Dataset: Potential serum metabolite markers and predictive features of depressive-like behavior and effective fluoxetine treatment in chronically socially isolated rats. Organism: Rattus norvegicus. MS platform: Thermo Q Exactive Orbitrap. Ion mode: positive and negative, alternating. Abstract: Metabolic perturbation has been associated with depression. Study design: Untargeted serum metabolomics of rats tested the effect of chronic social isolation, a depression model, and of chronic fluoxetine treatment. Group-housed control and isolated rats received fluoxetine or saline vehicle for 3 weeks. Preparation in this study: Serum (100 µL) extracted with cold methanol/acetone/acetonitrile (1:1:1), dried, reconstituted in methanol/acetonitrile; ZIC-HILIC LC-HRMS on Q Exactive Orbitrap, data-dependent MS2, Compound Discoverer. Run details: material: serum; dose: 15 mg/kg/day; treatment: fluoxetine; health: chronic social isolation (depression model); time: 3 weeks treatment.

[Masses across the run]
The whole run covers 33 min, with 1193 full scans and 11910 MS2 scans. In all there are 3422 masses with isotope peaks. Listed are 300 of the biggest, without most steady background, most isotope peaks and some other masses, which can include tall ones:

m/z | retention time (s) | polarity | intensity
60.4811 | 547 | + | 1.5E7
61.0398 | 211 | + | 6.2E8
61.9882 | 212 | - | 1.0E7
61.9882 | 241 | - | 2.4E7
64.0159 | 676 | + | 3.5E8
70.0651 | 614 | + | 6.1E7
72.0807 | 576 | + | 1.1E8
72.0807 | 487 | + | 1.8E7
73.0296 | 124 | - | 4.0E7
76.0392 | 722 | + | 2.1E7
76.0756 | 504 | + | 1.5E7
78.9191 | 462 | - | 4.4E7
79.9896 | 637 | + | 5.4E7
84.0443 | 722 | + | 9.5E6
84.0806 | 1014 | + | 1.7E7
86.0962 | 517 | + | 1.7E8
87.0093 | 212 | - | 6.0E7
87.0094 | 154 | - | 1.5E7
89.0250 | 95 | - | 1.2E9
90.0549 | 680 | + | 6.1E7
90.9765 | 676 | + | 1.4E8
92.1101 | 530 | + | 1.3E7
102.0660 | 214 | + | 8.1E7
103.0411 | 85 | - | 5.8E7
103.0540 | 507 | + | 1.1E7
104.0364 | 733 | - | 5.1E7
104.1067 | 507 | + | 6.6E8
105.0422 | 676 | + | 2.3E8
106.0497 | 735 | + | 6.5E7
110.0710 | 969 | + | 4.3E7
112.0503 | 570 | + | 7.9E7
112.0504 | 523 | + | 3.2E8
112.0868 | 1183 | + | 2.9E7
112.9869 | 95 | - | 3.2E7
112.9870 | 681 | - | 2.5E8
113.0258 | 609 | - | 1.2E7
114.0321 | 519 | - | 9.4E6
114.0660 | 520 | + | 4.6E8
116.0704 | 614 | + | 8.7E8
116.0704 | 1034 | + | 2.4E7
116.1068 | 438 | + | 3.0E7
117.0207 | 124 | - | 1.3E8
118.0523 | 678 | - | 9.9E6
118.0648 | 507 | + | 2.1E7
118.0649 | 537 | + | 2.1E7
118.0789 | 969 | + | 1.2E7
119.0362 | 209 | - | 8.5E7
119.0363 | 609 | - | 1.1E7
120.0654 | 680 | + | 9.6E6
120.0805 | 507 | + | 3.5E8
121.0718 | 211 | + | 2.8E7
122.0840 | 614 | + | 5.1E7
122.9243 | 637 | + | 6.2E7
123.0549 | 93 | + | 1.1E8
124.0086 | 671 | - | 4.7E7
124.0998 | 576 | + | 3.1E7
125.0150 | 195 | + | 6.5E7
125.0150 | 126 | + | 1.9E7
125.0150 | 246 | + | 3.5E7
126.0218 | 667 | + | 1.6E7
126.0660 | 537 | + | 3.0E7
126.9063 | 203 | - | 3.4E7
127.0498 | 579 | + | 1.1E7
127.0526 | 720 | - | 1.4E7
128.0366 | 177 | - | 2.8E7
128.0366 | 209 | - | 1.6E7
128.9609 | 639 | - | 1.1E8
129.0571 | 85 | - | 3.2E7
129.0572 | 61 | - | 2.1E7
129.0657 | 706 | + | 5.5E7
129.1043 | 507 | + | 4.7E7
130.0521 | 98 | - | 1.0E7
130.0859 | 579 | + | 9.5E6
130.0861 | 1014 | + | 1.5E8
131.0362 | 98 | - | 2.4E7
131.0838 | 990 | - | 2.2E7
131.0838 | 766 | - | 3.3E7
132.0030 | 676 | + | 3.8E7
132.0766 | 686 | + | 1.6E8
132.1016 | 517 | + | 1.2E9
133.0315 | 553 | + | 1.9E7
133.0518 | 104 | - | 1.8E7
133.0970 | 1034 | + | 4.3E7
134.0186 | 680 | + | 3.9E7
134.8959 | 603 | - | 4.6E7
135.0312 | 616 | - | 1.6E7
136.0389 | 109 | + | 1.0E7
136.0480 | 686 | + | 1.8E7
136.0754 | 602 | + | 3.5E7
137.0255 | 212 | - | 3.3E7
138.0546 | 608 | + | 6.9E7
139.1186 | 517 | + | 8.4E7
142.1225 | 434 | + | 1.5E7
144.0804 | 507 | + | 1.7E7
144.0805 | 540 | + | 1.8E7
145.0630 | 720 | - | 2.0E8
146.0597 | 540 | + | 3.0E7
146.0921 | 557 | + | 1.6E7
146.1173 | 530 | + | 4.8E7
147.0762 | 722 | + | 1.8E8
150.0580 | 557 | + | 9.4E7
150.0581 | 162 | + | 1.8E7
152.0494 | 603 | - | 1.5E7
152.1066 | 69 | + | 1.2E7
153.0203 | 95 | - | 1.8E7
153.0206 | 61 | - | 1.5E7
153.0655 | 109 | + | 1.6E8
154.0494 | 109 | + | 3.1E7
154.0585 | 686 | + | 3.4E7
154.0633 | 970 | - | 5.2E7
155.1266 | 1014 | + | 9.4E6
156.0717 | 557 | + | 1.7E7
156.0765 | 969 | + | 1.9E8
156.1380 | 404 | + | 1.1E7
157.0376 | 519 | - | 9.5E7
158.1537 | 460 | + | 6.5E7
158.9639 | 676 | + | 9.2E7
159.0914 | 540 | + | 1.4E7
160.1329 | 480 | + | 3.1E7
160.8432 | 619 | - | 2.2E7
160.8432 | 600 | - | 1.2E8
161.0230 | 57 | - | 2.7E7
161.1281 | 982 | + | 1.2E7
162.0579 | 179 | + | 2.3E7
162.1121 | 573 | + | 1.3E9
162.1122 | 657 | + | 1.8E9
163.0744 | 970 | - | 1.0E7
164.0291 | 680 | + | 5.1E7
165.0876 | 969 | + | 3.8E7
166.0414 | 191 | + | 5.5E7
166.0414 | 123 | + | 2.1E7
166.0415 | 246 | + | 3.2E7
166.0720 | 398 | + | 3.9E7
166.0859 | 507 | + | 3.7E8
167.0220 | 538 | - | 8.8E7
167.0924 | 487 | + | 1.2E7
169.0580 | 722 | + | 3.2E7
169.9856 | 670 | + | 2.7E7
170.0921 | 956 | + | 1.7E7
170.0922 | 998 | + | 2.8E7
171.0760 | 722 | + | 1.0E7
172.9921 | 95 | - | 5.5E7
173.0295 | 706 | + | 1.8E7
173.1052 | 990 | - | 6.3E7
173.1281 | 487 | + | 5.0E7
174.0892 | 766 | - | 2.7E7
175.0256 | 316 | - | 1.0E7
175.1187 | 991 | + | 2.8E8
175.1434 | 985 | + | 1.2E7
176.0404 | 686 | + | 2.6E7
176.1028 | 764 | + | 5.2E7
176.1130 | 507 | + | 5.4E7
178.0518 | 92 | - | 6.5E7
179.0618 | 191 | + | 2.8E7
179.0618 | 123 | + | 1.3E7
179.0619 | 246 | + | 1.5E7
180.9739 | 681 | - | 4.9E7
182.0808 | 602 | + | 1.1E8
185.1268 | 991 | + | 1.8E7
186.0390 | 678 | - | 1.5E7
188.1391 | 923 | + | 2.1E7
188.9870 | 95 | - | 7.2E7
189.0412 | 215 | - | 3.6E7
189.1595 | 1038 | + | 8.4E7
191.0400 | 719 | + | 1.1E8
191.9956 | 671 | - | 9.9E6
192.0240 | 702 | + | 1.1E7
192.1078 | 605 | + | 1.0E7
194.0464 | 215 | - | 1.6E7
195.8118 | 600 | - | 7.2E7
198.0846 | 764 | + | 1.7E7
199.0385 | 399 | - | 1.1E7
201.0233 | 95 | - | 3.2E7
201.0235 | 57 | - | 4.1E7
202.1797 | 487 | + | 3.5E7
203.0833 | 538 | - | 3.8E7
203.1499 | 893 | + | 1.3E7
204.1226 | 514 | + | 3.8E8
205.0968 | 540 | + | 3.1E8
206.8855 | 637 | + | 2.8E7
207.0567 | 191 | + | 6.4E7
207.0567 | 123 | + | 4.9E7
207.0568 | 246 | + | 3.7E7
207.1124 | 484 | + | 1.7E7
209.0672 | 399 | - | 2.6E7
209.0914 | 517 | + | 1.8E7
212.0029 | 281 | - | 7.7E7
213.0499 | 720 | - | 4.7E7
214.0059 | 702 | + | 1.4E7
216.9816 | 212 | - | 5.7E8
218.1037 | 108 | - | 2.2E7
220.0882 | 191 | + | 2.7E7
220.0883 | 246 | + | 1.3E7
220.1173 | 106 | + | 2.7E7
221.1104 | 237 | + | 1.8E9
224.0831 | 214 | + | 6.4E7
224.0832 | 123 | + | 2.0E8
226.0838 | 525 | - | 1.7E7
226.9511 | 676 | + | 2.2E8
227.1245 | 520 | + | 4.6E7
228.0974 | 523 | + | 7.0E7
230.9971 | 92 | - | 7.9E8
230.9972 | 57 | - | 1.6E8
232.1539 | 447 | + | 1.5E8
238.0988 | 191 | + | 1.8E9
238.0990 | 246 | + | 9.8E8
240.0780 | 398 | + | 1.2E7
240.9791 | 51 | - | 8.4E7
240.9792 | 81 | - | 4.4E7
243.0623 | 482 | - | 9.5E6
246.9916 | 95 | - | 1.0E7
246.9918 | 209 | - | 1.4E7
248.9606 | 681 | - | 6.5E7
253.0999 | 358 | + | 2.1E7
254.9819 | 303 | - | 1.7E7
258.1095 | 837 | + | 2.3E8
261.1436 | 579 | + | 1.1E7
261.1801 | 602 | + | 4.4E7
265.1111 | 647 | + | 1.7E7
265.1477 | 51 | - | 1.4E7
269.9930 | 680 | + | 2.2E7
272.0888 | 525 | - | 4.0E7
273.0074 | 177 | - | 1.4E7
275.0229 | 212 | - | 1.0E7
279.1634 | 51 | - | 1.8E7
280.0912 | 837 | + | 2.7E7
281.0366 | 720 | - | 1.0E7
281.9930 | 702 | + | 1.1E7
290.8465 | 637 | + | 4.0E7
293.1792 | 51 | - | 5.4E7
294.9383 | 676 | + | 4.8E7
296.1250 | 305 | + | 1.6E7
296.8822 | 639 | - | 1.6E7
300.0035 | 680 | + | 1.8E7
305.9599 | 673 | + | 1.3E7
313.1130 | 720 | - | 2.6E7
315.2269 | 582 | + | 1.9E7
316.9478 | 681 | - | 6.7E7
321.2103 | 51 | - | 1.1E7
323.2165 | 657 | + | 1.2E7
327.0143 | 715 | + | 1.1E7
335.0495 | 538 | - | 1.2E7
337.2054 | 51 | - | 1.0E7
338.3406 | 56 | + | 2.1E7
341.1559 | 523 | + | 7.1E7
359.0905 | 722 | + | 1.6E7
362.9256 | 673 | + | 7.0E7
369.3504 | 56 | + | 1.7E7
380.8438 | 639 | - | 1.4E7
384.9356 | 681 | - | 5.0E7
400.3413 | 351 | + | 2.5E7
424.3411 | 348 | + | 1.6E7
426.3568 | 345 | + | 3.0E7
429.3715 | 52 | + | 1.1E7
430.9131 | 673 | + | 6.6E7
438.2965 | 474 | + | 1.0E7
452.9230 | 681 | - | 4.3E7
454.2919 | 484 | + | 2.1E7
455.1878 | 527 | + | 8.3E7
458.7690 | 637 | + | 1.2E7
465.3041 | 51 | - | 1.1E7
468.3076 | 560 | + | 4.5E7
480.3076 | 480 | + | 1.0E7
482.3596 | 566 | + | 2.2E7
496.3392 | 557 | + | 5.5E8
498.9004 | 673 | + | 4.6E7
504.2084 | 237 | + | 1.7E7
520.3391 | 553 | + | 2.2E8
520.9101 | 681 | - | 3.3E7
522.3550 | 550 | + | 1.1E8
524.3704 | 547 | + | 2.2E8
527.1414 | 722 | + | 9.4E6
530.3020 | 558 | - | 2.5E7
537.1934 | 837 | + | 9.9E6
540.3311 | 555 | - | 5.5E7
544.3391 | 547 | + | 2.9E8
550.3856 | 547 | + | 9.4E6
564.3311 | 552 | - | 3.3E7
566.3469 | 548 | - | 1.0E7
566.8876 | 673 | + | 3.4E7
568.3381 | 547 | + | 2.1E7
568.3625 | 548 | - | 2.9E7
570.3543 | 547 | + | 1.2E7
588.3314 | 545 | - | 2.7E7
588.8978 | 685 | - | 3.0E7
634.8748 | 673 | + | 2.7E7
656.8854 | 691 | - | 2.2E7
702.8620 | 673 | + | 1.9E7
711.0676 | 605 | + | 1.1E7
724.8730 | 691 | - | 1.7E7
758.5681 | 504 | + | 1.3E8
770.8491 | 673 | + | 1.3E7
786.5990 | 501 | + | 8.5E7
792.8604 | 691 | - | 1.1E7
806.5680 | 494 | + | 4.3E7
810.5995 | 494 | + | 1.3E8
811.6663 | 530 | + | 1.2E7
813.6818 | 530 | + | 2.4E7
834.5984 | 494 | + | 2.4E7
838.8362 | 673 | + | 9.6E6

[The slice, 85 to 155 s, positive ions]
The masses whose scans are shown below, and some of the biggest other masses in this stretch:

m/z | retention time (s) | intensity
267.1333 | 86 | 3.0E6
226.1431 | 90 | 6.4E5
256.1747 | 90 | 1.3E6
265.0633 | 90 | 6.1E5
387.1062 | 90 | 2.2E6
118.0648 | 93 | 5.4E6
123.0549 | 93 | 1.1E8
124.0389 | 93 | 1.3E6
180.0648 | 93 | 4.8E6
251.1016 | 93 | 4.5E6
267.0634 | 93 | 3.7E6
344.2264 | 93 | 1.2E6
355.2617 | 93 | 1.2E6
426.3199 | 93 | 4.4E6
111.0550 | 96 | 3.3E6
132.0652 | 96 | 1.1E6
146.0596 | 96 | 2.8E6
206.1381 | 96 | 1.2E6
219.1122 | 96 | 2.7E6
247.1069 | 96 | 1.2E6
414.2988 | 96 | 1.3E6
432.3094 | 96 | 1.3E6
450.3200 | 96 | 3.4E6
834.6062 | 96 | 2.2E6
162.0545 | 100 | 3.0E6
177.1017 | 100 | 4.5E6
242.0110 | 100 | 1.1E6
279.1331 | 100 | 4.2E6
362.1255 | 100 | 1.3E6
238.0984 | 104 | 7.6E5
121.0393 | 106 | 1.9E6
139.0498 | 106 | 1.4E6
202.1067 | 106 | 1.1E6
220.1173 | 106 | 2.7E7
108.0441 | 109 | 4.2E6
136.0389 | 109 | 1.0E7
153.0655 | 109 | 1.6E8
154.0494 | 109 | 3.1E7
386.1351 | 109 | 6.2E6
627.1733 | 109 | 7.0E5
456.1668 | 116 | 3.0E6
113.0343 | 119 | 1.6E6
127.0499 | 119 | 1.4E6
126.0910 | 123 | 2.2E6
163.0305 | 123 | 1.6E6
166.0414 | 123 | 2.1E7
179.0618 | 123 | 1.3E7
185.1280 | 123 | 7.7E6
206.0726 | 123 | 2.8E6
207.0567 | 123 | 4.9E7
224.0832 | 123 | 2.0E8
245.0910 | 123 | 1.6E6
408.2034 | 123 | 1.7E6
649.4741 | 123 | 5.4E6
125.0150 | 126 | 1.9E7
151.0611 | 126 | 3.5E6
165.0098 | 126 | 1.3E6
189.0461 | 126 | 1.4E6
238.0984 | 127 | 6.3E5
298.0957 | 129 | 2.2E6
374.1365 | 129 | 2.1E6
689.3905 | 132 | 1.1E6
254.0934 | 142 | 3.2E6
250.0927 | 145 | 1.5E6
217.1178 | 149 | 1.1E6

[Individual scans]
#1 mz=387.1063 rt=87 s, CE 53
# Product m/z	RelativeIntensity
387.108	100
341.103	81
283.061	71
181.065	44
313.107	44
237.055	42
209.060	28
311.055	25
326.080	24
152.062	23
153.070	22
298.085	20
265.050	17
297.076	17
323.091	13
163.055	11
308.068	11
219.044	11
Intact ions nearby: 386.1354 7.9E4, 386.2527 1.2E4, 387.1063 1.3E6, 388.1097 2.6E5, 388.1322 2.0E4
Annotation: Ion C20H19O8+, likely [M+H]+ of C20H18O8; structure open. Estimated probability 0.90.
Peak formulas, by exact mass:
  m/z 152.062 C12H8+•
  m/z 153.070 C12H9+
  m/z 163.055 C13H7+
  m/z 181.065 C13H9O+
  m/z 209.060 C14H9O2+
  m/z 237.055 C15H9O3+
  m/z 265.050 C16H9O4+
  m/z 283.061 C16H11O5+
  m/z 298.085 C17H14O5+•
  m/z 308.068 C18H12O5+•
  m/z 313.107 C18H17O5+ (C2H2O3 lost)
  m/z 326.080 C18H14O6+•
  m/z 341.103 C19H17O6+ (CH2O2 lost)
  m/z 387.108 C20H19O8+ precursor

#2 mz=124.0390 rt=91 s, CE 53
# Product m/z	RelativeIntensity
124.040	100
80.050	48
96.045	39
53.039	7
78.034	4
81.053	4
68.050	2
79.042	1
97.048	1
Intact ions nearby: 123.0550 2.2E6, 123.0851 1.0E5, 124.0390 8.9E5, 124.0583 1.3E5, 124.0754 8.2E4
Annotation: Level 2: nicotinic acid | C6H5NO2 | [M+H]+ | O=C(O)c1cccnc1 Ambiguous: Isonicotinic acid (O=C(O)c1ccncc1) fits too.
Peak formulas, by exact mass:
  m/z 53.039 C4H5+ (C2HNO2 lost)
  m/z 68.050 C4H6N+ (C2O2 lost)
  m/z 78.034 C5H4N+ (CH2O2 lost)
  m/z 80.050 C5H6N+ (CO2 lost)
  m/z 96.045 C5H6NO+ (CO lost)
  m/z 124.040 C6H6NO2+ precursor

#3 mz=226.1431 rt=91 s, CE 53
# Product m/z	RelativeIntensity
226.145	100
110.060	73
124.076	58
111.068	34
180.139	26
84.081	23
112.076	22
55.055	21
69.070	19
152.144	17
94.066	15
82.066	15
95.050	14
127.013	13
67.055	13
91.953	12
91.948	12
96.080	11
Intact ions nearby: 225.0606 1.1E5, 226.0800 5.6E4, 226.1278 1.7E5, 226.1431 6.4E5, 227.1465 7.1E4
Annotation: Ion C12H20NO3+, likely [M+H]+ of C12H19NO3; structure open. Estimated probability 0.88.
Ranked candidates for C12H19NO3 [M+H]+:
  0.10 C=CC12CCC(=O)N1C(C(C)(C)C)OC2O
  0.90 not listed
Peak formulas, by exact mass:
  m/z 55.055 C4H7+
  m/z 67.055 C5H7+
  m/z 69.070 C5H9+
  m/z 82.066 C5H8N+
  m/z 84.081 C5H10N+
  m/z 94.066 C6H8N+
  m/z 95.050 C6H7O+
  m/z 96.080 C6H10N+
  m/z 110.060 C6H8NO+
  m/z 112.076 C6H10NO+
  m/z 124.076 C7H10NO+
  m/z 152.144 C10H18N+ (C2H2O3 lost)
  m/z 180.139 C11H18NO+ (CH2O2 lost)
  m/z 226.145 C12H20NO3+ precursor

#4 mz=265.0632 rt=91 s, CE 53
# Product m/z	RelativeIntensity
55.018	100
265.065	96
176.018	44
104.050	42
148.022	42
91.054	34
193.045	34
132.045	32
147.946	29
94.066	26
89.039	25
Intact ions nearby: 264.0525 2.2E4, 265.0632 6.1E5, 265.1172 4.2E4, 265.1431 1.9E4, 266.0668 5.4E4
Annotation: Ion C12H13N2O3S+, likely [M+H]+ of C12H12N2O3S; structure open. Estimated probability 0.86. Class: Diazanaphthalenes.
Peak formulas, by exact mass:
  m/z 55.018 C3H3O+
  m/z 89.039 C7H5+
  m/z 91.054 C7H7+
  m/z 94.066 C6H8N+
  m/z 104.050 C7H6N+
  m/z 132.045 C8H6NO+
  m/z 148.022 C8H6NS+
  m/z 176.018 C9H6NOS+ (C3H7NO2 lost)
  m/z 193.045 C9H9N2OS+ (C3H4O2 lost)
  m/z 265.065 C12H13N2O3S+ precursor

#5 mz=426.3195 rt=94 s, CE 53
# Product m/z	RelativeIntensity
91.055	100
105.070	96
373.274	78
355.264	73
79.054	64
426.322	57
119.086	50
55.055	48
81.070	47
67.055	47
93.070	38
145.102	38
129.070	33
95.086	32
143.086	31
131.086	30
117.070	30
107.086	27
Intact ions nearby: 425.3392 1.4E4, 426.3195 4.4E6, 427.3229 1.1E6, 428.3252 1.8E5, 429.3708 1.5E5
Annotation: Tentative: cholic acid (C24H40O5, [M+NH4]+), CC(CCC(=O)O)C1CCC2C3C(O)CC4CC(O)CCC4(C)C3CC(O)C12C, or a close isomer. Compound class: Lipids and lipid-like molecules / Steroids and steroid derivatives.
Peak formulas, by exact mass:
  m/z 55.055 C4H7+
  m/z 67.055 C5H7+
  m/z 79.054 C6H7+
  m/z 81.070 C6H9+
  m/z 91.055 C7H7+
  m/z 93.070 C7H9+
  m/z 95.086 C7H11+
  m/z 105.070 C8H9+
  m/z 107.086 C8H11+
  m/z 117.070 C9H9+
  m/z 119.086 C9H11+
  m/z 129.070 C10H9+
  m/z 131.086 C10H11+
  m/z 143.086 C11H11+
  m/z 145.102 C11H13+
  m/z 355.264 C24H35O2+
  m/z 373.274 C24H37O3+ (2 H2O + NH3 lost)
  m/z 426.322 C24H44NO5+ precursor

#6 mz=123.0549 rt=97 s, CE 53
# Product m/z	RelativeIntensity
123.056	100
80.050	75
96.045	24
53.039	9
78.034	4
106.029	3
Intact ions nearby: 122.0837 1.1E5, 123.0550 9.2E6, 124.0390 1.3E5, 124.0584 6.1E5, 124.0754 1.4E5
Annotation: Nicotinamide, C6H6N2O, [M+H]+, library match (level 2). SMILES NC(=O)c1cccnc1. (Pyridines and derivatives).
Peak formulas, by exact mass:
  m/z 53.039 C4H5+ (C2H2N2O lost)
  m/z 78.034 C5H4N+ (CH3NO lost)
  m/z 80.050 C5H6N+ (HNCO lost)
  m/z 96.045 C5H6NO+ (HCN lost)
  m/z 106.029 C6H4NO+ (NH3 lost)
  m/z 123.056 C6H7N2O+ precursor

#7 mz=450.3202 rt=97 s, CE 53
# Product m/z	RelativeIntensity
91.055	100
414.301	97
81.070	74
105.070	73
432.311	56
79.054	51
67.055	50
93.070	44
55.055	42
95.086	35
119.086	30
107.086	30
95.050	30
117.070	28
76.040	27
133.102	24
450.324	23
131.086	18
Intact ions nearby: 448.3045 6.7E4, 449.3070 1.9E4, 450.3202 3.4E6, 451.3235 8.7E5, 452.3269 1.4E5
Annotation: Composition C26H44NO5+; not identified further. Estimated probability 1.00. Class: Steroids and steroid derivatives.
Peak formulas, by exact mass:
  m/z 55.055 C4H7+
  m/z 67.055 C5H7+
  m/z 76.040 C2H6NO2+
  m/z 79.054 C6H7+
  m/z 81.070 C6H9+
  m/z 91.055 C7H7+
  m/z 93.070 C7H9+
  m/z 95.050 C6H7O+
  m/z 95.086 C7H11+
  m/z 105.070 C8H9+
  m/z 107.086 C8H11+
  m/z 117.070 C9H9+
  m/z 119.086 C9H11+
  m/z 131.086 C10H11+
  m/z 133.102 C10H13+
  m/z 414.301 C26H40NO3+ (2 H2O lost)
  m/z 432.311 C26H42NO4+ (H2O lost)
  m/z 450.324 C26H44NO5+ precursor

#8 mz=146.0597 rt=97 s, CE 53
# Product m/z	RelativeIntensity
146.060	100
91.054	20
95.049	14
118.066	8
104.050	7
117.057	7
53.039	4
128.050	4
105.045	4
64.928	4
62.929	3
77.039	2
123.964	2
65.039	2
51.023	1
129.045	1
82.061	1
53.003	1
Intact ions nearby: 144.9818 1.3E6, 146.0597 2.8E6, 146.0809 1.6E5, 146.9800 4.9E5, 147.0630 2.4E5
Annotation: Formula C9H7NO, ion [M+H]+. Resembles 4-Hydroxyquinoline (O=c1cc[nH]c2ccccc12) but not peak for peak; possibly an isomer. Alternative with the same formula: 8-hydroxyquinoline (Oc1cccc2cccnc12). Belongs to Quinolines and derivatives.
Peak formulas, by exact mass:
  m/z 51.023 C4H3+ (C5H5NO lost)
  m/z 53.003 C3HO+ (C6H7N lost)
  m/z 65.039 C5H5+ (C4H3NO lost)
  m/z 77.039 C6H5+ (C3H3NO lost)
  m/z 91.054 C7H7+ (C2HNO lost)
  m/z 104.050 C7H6N+ (C2H2O lost)
  m/z 117.057 C8H7N+•
  m/z 118.066 C8H8N+ (CO lost)
  m/z 128.050 C9H6N+ (H2O lost)
  m/z 146.060 C9H8NO+ precursor

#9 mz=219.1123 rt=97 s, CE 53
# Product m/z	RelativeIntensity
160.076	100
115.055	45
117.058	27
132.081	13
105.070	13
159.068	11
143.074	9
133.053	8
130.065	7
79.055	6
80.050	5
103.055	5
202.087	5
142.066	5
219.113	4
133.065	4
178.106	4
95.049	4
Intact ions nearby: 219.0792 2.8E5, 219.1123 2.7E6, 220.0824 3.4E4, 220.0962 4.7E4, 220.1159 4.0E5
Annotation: Putatively N-Acetylserotonin (C12H14N2O2, [M+H]+): CC(=O)NCCc1c[nH]c2ccc(O)cc12.
Peak formulas, by exact mass:
  m/z 79.055 C6H7+
  m/z 103.055 C8H7+
  m/z 105.070 C8H9+
  m/z 115.055 C9H7+
  m/z 117.058 C8H7N+•
  m/z 130.065 C9H8N+ indolylmethyl (quinolinium)
  m/z 132.081 C9H10N+ (C3H5NO2 lost)
  m/z 133.065 C9H9O+ (C3H6N2O lost)
  m/z 142.066 C10H8N+ (C2H7NO2 lost)
  m/z 159.068 C10H9NO+•
  m/z 160.076 C10H10NO+ (C2H5NO lost)
  m/z 202.087 C12H12NO2+ (NH3 lost)
  m/z 219.113 C12H15N2O2+ precursor

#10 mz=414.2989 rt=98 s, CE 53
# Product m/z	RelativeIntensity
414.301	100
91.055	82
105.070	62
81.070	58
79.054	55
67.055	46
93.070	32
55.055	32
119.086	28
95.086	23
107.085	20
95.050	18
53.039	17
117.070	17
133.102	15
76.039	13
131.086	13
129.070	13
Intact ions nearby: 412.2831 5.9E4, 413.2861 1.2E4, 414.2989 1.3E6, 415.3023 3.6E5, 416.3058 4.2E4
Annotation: Appears at about the same time as scan 7, and the two masses fit one molecule, C26H43NO5, as [M+H]+ there and [M+H-2H2O]+ here. That would make the ion C26H40NO3+.
Peak formulas, by exact mass:
  m/z 53.039 C4H5+
  m/z 55.055 C4H7+
  m/z 67.055 C5H7+
  m/z 76.039 C2H6NO2+
  m/z 79.054 C6H7+
  m/z 81.070 C6H9+
  m/z 91.055 C7H7+
  m/z 93.070 C7H9+
  m/z 95.050 C6H7O+
  m/z 95.086 C7H11+
  m/z 105.070 C8H9+
  m/z 107.085 C8H11+
  m/z 117.070 C9H9+
  m/z 119.086 C9H11+
  m/z 129.070 C10H9+
  m/z 131.086 C10H11+
  m/z 133.102 C10H13+
  m/z 414.301 C26H40NO3+ precursor

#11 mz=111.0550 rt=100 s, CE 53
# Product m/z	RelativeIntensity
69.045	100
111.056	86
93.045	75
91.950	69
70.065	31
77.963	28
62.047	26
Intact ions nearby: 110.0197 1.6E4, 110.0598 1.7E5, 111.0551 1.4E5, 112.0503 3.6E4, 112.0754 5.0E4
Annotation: Ion C5H7N2O+, likely [M+H]+ of C5H6N2O; structure open. Estimated probability 0.93.
Ranked candidates for C5H6N2O [M+H]+:
  0.15 1-(1H-imidazol-5-yl)ethanone, CC(=O)c1cnc[nH]1
  0.85 not listed
Peak formulas, by exact mass:
  m/z 69.045 C3H5N2+ (C2H2O lost)
  m/z 93.045 C5H5N2+ (H2O lost)
  m/z 111.056 C5H7N2O+ precursor

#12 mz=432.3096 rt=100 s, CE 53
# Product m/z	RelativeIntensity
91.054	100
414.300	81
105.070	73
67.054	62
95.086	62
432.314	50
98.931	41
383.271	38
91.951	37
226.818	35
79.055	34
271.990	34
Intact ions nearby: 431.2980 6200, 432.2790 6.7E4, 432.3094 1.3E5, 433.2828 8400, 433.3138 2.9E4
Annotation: Appears at about the same time as scan 7, and together they fit one molecule, C26H43NO5, as [M+H]+ there and [M+H-H2O]+ here. That would make the ion C26H42NO4+.
Peak formulas, by exact mass:
  m/z 67.054 C5H7+
  m/z 79.055 C6H7+
  m/z 91.054 C7H7+
  m/z 95.086 C7H11+
  m/z 105.070 C8H9+
  m/z 432.314 C26H42NO4+ precursor

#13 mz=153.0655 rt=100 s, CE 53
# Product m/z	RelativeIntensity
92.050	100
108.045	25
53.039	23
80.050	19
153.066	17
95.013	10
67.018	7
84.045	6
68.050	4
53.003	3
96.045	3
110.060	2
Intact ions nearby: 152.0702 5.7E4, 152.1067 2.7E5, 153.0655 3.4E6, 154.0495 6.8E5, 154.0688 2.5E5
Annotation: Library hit: Cn1ccc(=O)c(C(=N)O)c1; C7H8N2O2; [M+H]+. (Pyridines and derivatives).
Peak formulas, by exact mass:
  m/z 53.003 C3HO+
  m/z 53.039 C4H5+
  m/z 67.018 C4H3O+ (C3H6N2O lost)
  m/z 68.050 C4H6N+ (C3H3NO2 lost)
  m/z 80.050 C5H6N+ (C2H3NO2 lost)
  m/z 84.045 C4H6NO+ (C3H3NO lost)
  m/z 92.050 C6H6N+ (CH3NO2 lost)
  m/z 95.013 C5H3O2+ (C2H6N2 lost)
  m/z 108.045 C6H6NO+ (CH3NO lost)
  m/z 153.066 C7H9N2O2+ precursor

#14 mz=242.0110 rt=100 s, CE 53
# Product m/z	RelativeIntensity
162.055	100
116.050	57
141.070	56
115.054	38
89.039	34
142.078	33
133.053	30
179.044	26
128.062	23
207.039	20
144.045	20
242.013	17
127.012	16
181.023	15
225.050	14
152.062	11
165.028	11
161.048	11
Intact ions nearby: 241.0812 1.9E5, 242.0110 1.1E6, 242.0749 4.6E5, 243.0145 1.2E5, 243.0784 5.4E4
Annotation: Ion C9H8NO5S+, likely [M+H]+ of C9H7NO5S; structure open. Estimated probability 0.96.
Peak formulas, by exact mass:
  m/z 89.039 C7H5+
  m/z 115.054 C9H7+
  m/z 116.050 C8H6N+
  m/z 133.053 C8H7NO+•
  m/z 144.045 C9H6NO+ (H2O4S lost)
  m/z 161.048 C9H7NO2+•
  m/z 162.055 C9H8NO2+ (SO3 lost)
  m/z 242.013 C9H8NO5S+ precursor

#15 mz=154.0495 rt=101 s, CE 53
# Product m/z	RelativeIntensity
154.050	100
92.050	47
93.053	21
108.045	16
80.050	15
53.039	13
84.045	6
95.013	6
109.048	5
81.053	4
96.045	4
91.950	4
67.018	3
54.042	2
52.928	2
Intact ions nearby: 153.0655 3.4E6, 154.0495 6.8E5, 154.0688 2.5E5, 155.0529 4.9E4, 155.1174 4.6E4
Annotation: Ion C7H8NO3+, likely [M+H]+ of C7H7NO3; structure open. Estimated probability 0.99.
Ranked candidates for C7H7NO3 [M+H]+:
  0.24 1-methyl-4-oxopyridine-3-carboxylic acid, Cn1ccc(=O)c(C(=O)O)c1
  0.06 4-Hydroxy-6-methylnicotinic acid, Cc1cc(=O)c(C(=O)O)c[nH]1
  0.70 not listed
Peak formulas, by exact mass:
  m/z 53.039 C4H5+
  m/z 67.018 C4H3O+ (C3H5NO2 lost)
  m/z 80.050 C5H6N+ (C2H2O3 lost)
  m/z 84.045 C4H6NO+ (C3H2O2 lost)
  m/z 92.050 C6H6N+ (CH2O3 lost)
  m/z 95.013 C5H3O2+ (C2H5NO lost)
  m/z 96.045 C5H6NO+ (C2H2O2 lost)
  m/z 108.045 C6H6NO+ (CH2O2 lost)
  m/z 154.050 C7H8NO3+ precursor

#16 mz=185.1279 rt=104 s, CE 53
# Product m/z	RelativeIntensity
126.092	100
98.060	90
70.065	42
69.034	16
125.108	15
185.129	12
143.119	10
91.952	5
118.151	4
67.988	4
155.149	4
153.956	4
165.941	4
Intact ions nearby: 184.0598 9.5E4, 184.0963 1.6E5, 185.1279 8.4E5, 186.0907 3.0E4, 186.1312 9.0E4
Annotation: Likely N-[3-(2-oxopyrrolidin-1-yl)propyl]acetamide, CC(=O)NCCCN1CCCC1=O (C9H16N2O2, [M+H]+). Estimated probability 0.77.
Ranked candidates for C9H16N2O2 [M+H]+:
  0.77 N-[3-(2-oxopyrrolidin-1-yl)propyl]acetamide, CC(=O)NCCCN1CCCC1=O
  0.23 not listed
Peak formulas, by exact mass:
  m/z 69.034 C4H5O+
  m/z 70.065 C4H8N+ pyrrolinium (proline/pyrrolidine immonium)
  m/z 98.060 C5H8NO+ (C4H9NO lost)
  m/z 125.108 C7H13N2+ (C2H4O2 lost)
  m/z 126.092 C7H12NO+ (C2H5NO lost)
  m/z 143.119 C7H15N2O+ (C2H2O lost)
  m/z 185.129 C9H17N2O2+ precursor

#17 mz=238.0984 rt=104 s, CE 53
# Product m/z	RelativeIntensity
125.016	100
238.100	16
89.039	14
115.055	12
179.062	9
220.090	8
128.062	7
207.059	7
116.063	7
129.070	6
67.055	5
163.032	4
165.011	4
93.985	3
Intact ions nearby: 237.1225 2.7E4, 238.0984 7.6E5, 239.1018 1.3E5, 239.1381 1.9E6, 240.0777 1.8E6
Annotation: Formula C13H16ClNO, ion [M+H]+. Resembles Ketamine (CNC1(c2ccccc2Cl)CCCCC1=O) but not peak for peak; possibly an isomer.
Peak formulas, by exact mass:
  m/z 67.055 C5H7+
  m/z 89.039 C7H5+
  m/z 115.055 C9H7+
  m/z 125.016 C7H6Cl+
  m/z 129.070 C10H9+
  m/z 163.032 C10H8Cl+ (C3H9NO lost)
  m/z 165.011 C9H6ClO+ (C4H11N lost)
  m/z 238.100 C13H17ClNO+ precursor

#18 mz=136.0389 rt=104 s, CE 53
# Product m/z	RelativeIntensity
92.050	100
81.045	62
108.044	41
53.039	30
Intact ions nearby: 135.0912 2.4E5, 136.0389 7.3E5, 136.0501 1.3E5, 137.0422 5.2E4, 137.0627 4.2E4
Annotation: Ion C7H6NO2+, likely [M+H]+ of C7H5NO2; structure open. Estimated probability 0.78.
Peak formulas, by exact mass:
  m/z 53.039 C4H5+ (C3HNO2 lost)
  m/z 92.050 C6H6N+ (CO2 lost)
  m/z 108.044 C6H6NO+ (CO lost)

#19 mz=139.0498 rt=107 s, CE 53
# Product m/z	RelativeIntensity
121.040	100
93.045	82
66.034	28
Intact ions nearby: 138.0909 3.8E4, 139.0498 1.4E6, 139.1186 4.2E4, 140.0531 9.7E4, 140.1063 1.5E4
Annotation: Ion C6H7N2O2+, likely [M+H]+ of C6H6N2O2; structure open. Estimated probability 1.00.
Ranked candidates for C6H6N2O2 [M+H]+:
  0.35 Urocanic acid, O=C(O)C=Cc1cnc[nH]1
  0.09 2-aminonicotinic acid, Nc1ncccc1C(=O)O
  0.56 not listed
Peak formulas, by exact mass:
  m/z 66.034 C4H4N+ (C2H3NO2 lost)
  m/z 93.045 C5H5N2+ (CH2O2 lost)
  m/z 121.040 C6H5N2O+ (H2O lost)

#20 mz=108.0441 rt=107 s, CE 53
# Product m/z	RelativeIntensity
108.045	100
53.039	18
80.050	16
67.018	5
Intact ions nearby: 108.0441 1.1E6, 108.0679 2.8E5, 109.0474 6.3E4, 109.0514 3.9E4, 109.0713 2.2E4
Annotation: Appears at about the same time as scan 13, which has this ion among its fragments, so it may be a piece broken off in the ion source. Without that clue: Composition C6H6NO+; not identified further. Possibly formed in the source. Estimated probability 1.00.
Peak formulas, by exact mass:
  m/z 53.039 C4H5+ (C2HNO lost)
  m/z 67.018 C4H3O+ (C2H3N lost)
  m/z 80.050 C5H6N+ (CO lost)
  m/z 108.045 C6H6NO+ precursor

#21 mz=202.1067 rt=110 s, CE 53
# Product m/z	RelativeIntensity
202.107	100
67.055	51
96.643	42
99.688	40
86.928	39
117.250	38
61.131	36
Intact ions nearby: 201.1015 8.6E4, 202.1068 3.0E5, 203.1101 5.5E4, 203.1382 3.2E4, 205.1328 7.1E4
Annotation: Composition C9H16NO4+; not identified further. A better scan would help confirm this. Much of the strong signal is not assigned to this ion.

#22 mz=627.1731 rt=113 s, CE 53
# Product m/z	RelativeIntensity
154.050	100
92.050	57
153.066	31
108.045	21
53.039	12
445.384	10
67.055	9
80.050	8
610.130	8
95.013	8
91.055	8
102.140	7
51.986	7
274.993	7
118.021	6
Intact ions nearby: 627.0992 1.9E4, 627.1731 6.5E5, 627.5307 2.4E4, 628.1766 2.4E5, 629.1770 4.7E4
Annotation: Unknown.

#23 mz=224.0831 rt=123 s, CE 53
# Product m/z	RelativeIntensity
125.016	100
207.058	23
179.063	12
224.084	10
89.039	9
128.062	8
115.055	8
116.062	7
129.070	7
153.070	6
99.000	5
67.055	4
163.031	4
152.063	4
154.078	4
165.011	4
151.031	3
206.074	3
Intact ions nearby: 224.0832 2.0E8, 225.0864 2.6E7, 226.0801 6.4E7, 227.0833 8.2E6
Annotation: Formula C12H14ClNO, ion [M+H]+. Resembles Norketamine (NC1(c2ccccc2Cl)CCCCC1=O) but not peak for peak; possibly an isomer.
Peak formulas, by exact mass:
  m/z 67.055 C5H7+
  m/z 115.055 C9H7+
  m/z 125.016 C7H6Cl+ (C5H9NO lost)
  m/z 129.070 C10H9+ (C2H6ClNO lost)
  m/z 151.031 C9H8Cl+ (C3H7NO lost)
  m/z 163.031 C10H8Cl+ (C2H7NO lost)
  m/z 165.011 C9H6ClO+ (C3H9N lost)
  m/z 179.063 C11H12Cl+ (CH3NO lost)
  m/z 206.074 C12H13ClN+ (H2O lost)
  m/z 207.058 C12H12ClO+ (NH3 lost)
  m/z 224.084 C12H15ClNO+ precursor

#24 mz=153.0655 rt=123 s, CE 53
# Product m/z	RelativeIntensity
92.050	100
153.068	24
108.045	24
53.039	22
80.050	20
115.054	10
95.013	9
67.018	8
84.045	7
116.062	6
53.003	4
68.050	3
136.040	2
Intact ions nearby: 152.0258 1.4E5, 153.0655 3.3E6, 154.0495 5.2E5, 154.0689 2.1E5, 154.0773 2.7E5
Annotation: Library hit: n1(C)ccc(=O)c(C(=N)O)c1; C7H8N2O2; [M+H]+. Compound class: Pyridines and derivatives.
Peak formulas, by exact mass:
  m/z 53.003 C3HO+
  m/z 53.039 C4H5+
  m/z 67.018 C4H3O+ (C3H6N2O lost)
  m/z 68.050 C4H6N+ (C3H3NO2 lost)
  m/z 80.050 C5H6N+ (C2H3NO2 lost)
  m/z 84.045 C4H6NO+ (C3H3NO lost)
  m/z 92.050 C6H6N+ (CH3NO2 lost)
  m/z 95.013 C5H3O2+ (C2H6N2 lost)
  m/z 108.045 C6H6NO+ (CH3NO lost)
  m/z 136.040 C7H6NO2+ (NH3 lost)
  m/z 153.068 C7H9N2O2+ precursor

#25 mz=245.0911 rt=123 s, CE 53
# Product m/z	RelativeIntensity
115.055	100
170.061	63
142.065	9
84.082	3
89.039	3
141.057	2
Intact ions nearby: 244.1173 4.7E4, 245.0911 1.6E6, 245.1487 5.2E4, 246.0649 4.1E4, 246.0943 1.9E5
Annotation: Ion C13H13N2O3+, likely [M+H]+ of C13H12N2O3; structure open. Estimated probability 0.95.
Ranked candidates for C13H12N2O3 [M+H]+:
  0.21 2-[3-(1H-indol-2-yl)prop-2-enoylamino]acetic acid, O=C(O)CNC(=O)C=Cc1cc2ccccc2[nH]1
  0.18 Indolyl-3-acryloylglycine, O=C(O)CNC(=O)C=Cc1c[nH]c2ccccc12
  0.61 not listed
Peak formulas, by exact mass:
  m/z 115.055 C9H7+
  m/z 142.065 C10H8N+
  m/z 170.061 C11H8NO+ (C2H5NO2 lost)

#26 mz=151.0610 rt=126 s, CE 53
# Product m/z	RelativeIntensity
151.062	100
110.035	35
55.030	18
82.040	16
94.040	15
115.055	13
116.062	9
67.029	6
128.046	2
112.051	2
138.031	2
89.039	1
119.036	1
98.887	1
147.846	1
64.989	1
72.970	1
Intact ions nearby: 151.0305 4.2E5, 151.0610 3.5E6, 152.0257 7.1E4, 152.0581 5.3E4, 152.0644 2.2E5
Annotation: Composition C6H7N4O+; not identified further. Estimated probability 1.00. Class: Imidazopyrimidines.
Peak formulas, by exact mass:
  m/z 55.030 C2H3N2+ (C4H4N2O lost)
  m/z 67.029 C3H3N2+ (C3H4N2O lost)
  m/z 82.040 C3H4N3+ (C3H3NO lost)
  m/z 94.040 C4H4N3+ (C2H3NO lost)
  m/z 110.035 C4H4N3O+ (C2H3N lost)
  m/z 112.051 C4H6N3O+ (C2HN lost)
  m/z 151.062 C6H7N4O+ precursor

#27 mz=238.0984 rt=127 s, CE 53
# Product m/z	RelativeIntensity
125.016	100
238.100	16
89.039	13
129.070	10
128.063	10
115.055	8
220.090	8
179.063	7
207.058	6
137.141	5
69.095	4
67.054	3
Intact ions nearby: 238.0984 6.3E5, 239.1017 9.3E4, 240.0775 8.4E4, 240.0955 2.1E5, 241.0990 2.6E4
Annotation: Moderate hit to Ketamine, CNC1(c2ccccc2Cl)CCCCC1=O; C13H16ClNO as [M+H]+. The formula is firmer than the structure.
Peak formulas, by exact mass:
  m/z 67.054 C5H7+
  m/z 89.039 C7H5+
  m/z 115.055 C9H7+
  m/z 125.016 C7H6Cl+
  m/z 129.070 C10H9+
  m/z 238.100 C13H17ClNO+ precursor

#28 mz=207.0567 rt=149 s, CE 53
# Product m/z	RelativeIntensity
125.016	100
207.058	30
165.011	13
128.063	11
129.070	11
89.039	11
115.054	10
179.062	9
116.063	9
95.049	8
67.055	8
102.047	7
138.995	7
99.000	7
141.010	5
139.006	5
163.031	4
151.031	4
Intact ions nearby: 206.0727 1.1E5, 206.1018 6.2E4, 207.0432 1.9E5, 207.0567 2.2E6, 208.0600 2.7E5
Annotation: This mass peaks at the same time as that of scan 23, and together they fit one molecule, C12H14ClNO, as [M+H]+ there and [M+H-NH3]+ here. So this ion is probably C12H12ClO+.
Ranked candidates for C12H13ClO2 [M+H-H2O]+:
  0.15 2-(2-chlorophenyl)-2-hydroxycyclohexan-1-one, O=C1CCCCC1(O)c1ccccc1Cl
  0.85 not listed
Peak formulas, by exact mass:
  m/z 67.055 C5H7+
  m/z 89.039 C7H5+
  m/z 95.049 C6H7O+
  m/z 99.000 C5H4Cl+
  m/z 115.054 C9H7+ (C3H5ClO lost)
  m/z 125.016 C7H6Cl+ (C5H6O lost)
  m/z 128.063 C10H8+•
  m/z 129.070 C10H9+ (C2H3ClO lost)
  m/z 138.995 C7H4ClO+ (C5H8 lost)
  m/z 141.010 C7H6ClO+ (C5H6 lost)
  m/z 163.031 C10H8Cl+ (C2H4O lost)
  m/z 165.011 C9H6ClO+ (C3H6 lost)
  m/z 179.062 C11H12Cl+ (CO lost)
  m/z 207.058 C12H12ClO+ precursor

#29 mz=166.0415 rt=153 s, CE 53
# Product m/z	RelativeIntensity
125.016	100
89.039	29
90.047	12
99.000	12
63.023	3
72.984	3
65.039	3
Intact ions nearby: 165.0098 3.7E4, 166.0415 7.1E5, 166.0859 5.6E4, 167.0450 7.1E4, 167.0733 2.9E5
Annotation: Composition C9H9ClN+; not identified further. Estimated probability 0.99. Class: Benzene and substituted derivatives.
Peak formulas, by exact mass:
  m/z 89.039 C7H5+ (C2H4ClN lost)
  m/z 90.047 C7H6+•
  m/z 99.000 C5H4Cl+ (C4H5N lost)
  m/z 125.016 C7H6Cl+ (C2H3N lost)

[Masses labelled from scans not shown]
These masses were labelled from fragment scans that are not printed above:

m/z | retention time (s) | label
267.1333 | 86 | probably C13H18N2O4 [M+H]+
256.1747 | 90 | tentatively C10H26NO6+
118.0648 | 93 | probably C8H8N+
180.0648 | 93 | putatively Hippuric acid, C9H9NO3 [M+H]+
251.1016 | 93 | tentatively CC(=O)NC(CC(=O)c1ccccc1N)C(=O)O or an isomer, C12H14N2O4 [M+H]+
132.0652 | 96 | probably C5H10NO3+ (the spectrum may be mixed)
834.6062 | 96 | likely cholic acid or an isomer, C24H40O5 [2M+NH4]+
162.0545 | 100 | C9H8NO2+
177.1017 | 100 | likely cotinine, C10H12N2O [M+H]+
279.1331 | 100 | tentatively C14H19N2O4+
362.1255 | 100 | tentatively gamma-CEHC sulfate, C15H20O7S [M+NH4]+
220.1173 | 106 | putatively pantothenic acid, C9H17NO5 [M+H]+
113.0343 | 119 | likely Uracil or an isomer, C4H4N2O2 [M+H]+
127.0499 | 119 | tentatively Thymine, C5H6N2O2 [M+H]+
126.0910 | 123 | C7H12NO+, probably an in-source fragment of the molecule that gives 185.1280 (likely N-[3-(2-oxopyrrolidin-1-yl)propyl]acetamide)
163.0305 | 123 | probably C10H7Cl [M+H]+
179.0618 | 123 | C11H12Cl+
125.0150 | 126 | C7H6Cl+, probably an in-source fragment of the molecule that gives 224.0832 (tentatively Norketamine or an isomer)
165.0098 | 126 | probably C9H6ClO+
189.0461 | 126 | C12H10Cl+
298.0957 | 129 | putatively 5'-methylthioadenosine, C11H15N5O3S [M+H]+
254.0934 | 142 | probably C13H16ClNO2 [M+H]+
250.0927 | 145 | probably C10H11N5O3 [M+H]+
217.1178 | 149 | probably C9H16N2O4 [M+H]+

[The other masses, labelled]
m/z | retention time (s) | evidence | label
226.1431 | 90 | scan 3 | probably C12H19NO3 [M+H]+
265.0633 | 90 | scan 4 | probably C12H12N2O3S [M+H]+
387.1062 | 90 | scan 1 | probably C20H18O8 [M+H]+
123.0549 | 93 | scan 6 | putatively Nicotinamide, C6H6N2O [M+H]+
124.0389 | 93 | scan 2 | putatively nicotinic acid or an isomer, C6H5NO2 [M+H]+
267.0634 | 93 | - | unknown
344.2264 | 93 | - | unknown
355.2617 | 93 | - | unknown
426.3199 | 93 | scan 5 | tentatively cholic acid or an isomer, C24H40O5 [M+NH4]+
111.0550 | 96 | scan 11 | probably C5H6N2O [M+H]+
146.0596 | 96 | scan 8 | tentatively 4-Hydroxyquinoline or an isomer, C9H7NO [M+H]+
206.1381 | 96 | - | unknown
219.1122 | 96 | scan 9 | putatively N-Acetylserotonin, C12H14N2O2 [M+H]+
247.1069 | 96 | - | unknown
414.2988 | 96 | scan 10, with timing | probably [M+H-2H2O]+ of the molecule that gives 450.3200 (C26H43NO5)
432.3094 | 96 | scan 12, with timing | probably [M+H-H2O]+ of the molecule that gives 450.3200 (C26H43NO5)
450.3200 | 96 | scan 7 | C26H44NO5+, which with 432.3094 and 414.2988 fits [M+H]+ of C26H43NO5
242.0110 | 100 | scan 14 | probably C9H7NO5S [M+H]+
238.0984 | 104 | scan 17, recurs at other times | tentatively Ketamine or an isomer, C13H16ClNO [M+H]+ (perhaps background, or a peak's tail)
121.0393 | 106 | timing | probably [M+H-H2O]+ of the molecule that gives 139.0498 (C6H6N2O2)
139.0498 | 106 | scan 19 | probably C6H6N2O2 [M+H]+
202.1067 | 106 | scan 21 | probably C9H16NO4+ (the spectrum may be mixed)
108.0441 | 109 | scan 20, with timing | C6H6NO+, probably an in-source fragment of the molecule that gives 153.0655 (putatively Cn1ccc(=O)c(C(=N)O)c1)
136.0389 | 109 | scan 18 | probably C7H5NO2 [M+H]+
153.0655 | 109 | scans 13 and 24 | putatively Cn1ccc(=O)c(C(=N)O)c1, C7H8N2O2 [M+H]+
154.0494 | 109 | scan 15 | probably C7H7NO3 [M+H]+
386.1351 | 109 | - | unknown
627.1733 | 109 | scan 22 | unknown
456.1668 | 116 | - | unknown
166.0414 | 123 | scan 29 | C9H9ClN+
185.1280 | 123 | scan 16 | likely N-[3-(2-oxopyrrolidin-1-yl)propyl]acetamide, C9H16N2O2 [M+H]+
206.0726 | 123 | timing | probably [M+H-H2O]+ of the molecule that gives 224.0832 (tentatively Norketamine or an isomer)
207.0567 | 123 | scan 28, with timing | probably [M+H-NH3]+ of the molecule that gives 224.0832 (tentatively Norketamine or an isomer)
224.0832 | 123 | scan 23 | tentatively Norketamine or an isomer, C12H14ClNO [M+H]+
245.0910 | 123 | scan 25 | probably C13H12N2O3 [M+H]+
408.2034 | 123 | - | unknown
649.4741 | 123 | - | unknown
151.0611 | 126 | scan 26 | C6H7N4O+
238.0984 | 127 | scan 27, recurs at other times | tentatively Ketamine or an isomer, C13H16ClNO [M+H]+ (perhaps background, or a peak's tail)
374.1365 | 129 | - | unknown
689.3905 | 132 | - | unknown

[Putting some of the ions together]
- At 96 s, 3 masses probably come from one molecule, C26H43NO5: 450.3200 [M+H]+, 432.3094 [M+H-H2O]+ and 414.2988 [M+H-2H2O]+.
- At 106 s, 2 masses probably come from one molecule, C6H6N2O2: 139.0498 [M+H]+ and 121.0393 [M+H-H2O]+.
- At 109 s, 2 masses probably come from one molecule, putatively Cn1ccc(=O)c(C(=N)O)c1 (C7H8N2O2): 153.0655 [M+H]+ and 108.0441 fragment.
- At 123 s, 2 masses probably come from one molecule, likely N-[3-(2-oxopyrrolidin-1-yl)propyl]acetamide (C9H16N2O2): 185.1280 [M+H]+ and 126.0910 fragment.
- At 123 s, 4 masses probably come from one molecule, tentatively Norketamine or an isomer (C12H14ClNO): 224.0832 [M+H]+, 206.0726 [M+H-H2O]+, 207.0567 [M+H-NH3]+ and 125.0150 fragment.